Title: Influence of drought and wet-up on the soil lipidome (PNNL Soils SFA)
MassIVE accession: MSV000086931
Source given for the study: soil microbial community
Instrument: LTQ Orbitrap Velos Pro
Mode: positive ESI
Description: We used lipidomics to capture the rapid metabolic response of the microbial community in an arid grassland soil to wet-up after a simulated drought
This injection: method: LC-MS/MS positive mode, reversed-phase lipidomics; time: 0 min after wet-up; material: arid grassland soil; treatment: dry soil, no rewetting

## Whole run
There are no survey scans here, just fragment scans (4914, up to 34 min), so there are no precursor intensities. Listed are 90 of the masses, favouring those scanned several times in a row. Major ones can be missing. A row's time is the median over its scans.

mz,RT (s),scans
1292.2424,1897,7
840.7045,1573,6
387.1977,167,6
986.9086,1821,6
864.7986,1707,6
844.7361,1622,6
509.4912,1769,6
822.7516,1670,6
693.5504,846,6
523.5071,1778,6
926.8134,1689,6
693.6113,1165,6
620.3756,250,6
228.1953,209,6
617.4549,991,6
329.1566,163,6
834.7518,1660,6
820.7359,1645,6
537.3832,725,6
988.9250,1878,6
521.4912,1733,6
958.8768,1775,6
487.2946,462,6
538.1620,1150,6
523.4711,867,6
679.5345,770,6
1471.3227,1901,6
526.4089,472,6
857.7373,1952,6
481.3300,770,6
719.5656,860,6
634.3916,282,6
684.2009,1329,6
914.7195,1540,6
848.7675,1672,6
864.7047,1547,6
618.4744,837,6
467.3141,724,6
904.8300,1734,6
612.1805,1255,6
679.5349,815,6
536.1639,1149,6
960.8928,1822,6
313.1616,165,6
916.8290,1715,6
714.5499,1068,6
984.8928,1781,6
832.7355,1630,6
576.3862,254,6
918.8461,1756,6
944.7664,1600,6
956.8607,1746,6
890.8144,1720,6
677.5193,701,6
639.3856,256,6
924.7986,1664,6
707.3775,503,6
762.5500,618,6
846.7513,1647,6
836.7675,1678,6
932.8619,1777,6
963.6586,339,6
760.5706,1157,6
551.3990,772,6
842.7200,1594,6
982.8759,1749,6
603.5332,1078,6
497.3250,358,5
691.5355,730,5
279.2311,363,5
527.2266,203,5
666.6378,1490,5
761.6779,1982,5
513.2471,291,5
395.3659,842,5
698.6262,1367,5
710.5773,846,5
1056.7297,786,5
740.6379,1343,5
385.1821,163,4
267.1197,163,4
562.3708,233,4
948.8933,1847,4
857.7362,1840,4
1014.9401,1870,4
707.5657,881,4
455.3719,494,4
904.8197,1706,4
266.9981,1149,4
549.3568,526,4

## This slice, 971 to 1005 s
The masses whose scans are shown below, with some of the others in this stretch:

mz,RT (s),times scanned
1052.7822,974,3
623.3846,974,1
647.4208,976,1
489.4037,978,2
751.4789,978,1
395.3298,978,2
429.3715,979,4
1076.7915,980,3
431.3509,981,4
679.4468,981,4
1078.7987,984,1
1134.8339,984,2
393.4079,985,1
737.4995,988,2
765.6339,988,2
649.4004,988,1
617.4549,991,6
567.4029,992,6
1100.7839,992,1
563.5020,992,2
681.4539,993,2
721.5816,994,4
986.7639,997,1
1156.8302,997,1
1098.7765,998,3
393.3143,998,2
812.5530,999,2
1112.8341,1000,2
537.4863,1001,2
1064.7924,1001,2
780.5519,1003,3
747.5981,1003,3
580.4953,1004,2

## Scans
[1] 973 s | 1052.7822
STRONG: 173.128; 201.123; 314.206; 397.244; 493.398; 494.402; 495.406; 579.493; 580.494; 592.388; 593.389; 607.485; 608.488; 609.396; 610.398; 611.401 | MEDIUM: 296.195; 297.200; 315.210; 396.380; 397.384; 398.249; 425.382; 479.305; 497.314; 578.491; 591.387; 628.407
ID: Small ions: 173.128 C8H17N2O2+.

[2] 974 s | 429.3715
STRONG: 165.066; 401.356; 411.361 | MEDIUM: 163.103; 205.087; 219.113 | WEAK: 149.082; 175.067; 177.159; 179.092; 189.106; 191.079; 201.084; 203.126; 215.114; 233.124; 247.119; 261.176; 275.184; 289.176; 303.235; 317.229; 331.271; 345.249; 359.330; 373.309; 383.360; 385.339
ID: Losses from the precursor: H2O to 411.361. Ion formula probably C29H49O2+. Much of the strong signal is not assigned to this ion.

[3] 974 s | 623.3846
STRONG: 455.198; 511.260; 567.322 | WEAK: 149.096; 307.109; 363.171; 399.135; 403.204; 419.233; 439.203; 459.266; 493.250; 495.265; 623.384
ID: Losses from the precursor: C4H8 to 567.322. Tentative formulas, best first: C38H56O5P+, score 0.30; C45H51O2+, score 0.09.

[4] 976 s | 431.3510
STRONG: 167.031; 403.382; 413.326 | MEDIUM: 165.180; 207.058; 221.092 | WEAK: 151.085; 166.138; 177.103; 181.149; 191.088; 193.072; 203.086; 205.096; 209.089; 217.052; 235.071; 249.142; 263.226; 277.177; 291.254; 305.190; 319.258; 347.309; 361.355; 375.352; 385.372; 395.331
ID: Ion formula probably C28H47O3+. A better scan would help confirm this. Much of the strong signal is not assigned to this ion.

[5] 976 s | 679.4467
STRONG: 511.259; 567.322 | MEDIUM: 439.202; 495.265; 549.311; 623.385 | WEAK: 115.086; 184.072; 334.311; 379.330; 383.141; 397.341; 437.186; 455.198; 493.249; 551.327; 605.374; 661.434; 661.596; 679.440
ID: Losses from the precursor: C4H8 to 623.385. Ion formula probably C42H64O5P+. Estimated probability 0.53.
Structure candidates for C42H63O5P [M+H]+, most likely first: CC(C)(C)c1ccc(OP(=O)(Oc2ccc(C(C)(C)C)cc2C(C)(C)C)Oc2ccc(C(C)(C)CO)cc2C(C)(C)C)c(C(C)(C)C)c1 (in silico) 0.14 | something else 0.86

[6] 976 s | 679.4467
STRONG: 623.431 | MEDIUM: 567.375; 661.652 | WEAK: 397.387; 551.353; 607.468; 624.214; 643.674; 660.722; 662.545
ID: Ion formula probably C42H64O5P+. A better scan would help confirm this. Much of the strong signal is not assigned to this ion.

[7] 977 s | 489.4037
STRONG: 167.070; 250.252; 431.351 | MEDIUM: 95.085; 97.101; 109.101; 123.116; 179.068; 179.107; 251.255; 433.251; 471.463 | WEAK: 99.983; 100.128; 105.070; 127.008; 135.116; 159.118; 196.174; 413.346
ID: Ion formula probably C30H53N2O3+. A better scan would help confirm this. Estimated probability 0.78.

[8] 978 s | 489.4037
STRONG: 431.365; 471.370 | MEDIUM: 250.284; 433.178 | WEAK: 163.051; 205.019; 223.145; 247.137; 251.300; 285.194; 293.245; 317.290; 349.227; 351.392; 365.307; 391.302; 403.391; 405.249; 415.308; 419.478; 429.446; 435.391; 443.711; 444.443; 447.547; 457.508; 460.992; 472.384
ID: Ion formula probably C30H53N2O3+. A better scan would help confirm this.

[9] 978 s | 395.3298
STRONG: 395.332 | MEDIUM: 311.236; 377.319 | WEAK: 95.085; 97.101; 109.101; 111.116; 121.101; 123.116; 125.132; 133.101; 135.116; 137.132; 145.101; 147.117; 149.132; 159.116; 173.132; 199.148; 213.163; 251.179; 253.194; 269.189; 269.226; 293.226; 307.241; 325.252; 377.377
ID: Composition C28H43O+; not identified further. Estimated probability 1.00. Class: Steroids and steroid derivatives.

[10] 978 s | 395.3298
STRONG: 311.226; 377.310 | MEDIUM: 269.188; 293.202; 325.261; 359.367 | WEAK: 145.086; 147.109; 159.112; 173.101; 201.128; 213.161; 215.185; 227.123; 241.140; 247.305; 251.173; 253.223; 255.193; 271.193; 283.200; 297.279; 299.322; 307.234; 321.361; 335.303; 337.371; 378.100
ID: Composition C28H43O+; not identified further. A better scan would help confirm this. Much of the strong signal is not assigned to this ion.

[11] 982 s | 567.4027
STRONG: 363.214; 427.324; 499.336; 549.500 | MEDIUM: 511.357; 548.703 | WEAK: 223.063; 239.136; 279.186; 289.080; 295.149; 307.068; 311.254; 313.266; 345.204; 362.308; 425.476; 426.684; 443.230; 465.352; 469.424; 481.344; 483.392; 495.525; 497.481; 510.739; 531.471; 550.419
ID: Ion formula probably C36H55O5+.

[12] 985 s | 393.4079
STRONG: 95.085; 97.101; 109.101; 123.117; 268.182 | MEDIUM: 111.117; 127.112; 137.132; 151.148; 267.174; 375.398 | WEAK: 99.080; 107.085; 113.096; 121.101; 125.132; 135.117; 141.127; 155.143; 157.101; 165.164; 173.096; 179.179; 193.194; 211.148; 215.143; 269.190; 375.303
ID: Losses from the precursor: H2O to 375.398. Ion C27H53O+, likely [M+H]+ of C27H52O; structure open. Estimated probability 0.81.
Structure candidates for C27H52O [M+H]+, most likely first: heptacos-18-en-2-one, CCCCCCCCC=CCCCCCCCCCCCCCCCC(C)=O 0.09 | CCCCCCCCC=CCCCCCCCCCCCC(=O)CCCCC (in silico) 0.04 | heptacos-18-en-10-one, CCCCCCCCC=CCCCCCCCC(=O)CCCCCCCCC 0.03 | CCCCCCCCC=CCCCCCCCCCCCCCC(=O)CCC (in silico) 0.03 | something else 0.81

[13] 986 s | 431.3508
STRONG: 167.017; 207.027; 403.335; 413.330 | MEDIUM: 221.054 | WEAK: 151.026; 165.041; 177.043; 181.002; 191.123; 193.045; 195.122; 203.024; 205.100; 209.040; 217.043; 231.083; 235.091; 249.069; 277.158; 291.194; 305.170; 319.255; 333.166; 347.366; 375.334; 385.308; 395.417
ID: Composition C28H47O3+; not identified further. A better scan would help confirm this. Much of the strong signal is not assigned to this ion.

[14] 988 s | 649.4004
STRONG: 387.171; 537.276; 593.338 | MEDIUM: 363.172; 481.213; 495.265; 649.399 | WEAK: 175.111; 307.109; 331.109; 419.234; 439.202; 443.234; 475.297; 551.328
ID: Losses from the precursor: C4H8 to 593.338. Tentative formulas, best first: C40H58O5P+, score 0.29.

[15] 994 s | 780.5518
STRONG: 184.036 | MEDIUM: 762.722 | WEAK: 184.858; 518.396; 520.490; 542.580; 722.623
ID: Ion C44H79NO8P+, likely [M+H]+ of C44H78NO8P; structure open. Estimated probability 0.80. Class: Glycerophospholipids.

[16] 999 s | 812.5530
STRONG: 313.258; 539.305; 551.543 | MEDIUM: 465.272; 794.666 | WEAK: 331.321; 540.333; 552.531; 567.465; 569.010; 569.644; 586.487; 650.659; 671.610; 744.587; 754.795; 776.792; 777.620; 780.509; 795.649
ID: Composition C41H82NO12S+; not identified further. Estimated probability 0.97. Class: Glycerolipids. A better scan would help confirm this.

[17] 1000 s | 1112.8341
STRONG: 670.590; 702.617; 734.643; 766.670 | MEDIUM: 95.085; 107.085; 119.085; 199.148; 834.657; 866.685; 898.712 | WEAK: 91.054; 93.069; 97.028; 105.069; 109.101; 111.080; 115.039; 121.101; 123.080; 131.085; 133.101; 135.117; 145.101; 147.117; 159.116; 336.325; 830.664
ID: Small ions: 121.101 C9H13+, 119.085 C9H11+, 107.085 C8H11+, 95.085 C7H11+, 93.069 C7H9+.

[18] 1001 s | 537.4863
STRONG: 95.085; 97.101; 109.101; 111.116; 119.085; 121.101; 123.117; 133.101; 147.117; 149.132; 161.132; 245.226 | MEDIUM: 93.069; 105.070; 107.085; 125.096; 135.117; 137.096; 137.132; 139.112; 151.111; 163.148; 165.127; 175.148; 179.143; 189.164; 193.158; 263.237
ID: Ion formula probably C34H65O4+. Estimated probability 0.69.

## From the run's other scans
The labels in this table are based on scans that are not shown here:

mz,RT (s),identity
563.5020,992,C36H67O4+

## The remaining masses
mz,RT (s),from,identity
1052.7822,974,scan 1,unassigned
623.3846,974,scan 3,unassigned
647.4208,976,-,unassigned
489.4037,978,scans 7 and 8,tentatively C30H53N2O3+
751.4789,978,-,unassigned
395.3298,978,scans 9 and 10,C28H43O+
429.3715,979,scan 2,tentatively C29H49O2+ (the spectrum may be mixed)
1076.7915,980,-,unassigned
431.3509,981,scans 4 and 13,tentatively C28H47O3+ (the spectrum may be mixed)
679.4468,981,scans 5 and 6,tentatively C42H64O5P+
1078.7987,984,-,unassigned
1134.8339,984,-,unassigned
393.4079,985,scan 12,probably C27H52O [M+H]+
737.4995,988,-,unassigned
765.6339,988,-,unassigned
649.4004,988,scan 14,unassigned
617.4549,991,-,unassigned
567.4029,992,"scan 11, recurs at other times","tentatively C36H55O5+ (perhaps background, or a peak's tail)"
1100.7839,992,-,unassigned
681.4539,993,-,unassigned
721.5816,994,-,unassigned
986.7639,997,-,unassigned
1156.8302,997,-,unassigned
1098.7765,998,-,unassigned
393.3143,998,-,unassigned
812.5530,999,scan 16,probably C41H82NO12S+
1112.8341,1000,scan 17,unassigned
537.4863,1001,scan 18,tentatively C34H65O4+
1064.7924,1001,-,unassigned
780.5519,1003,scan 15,probably C44H78NO8P [M+H]+
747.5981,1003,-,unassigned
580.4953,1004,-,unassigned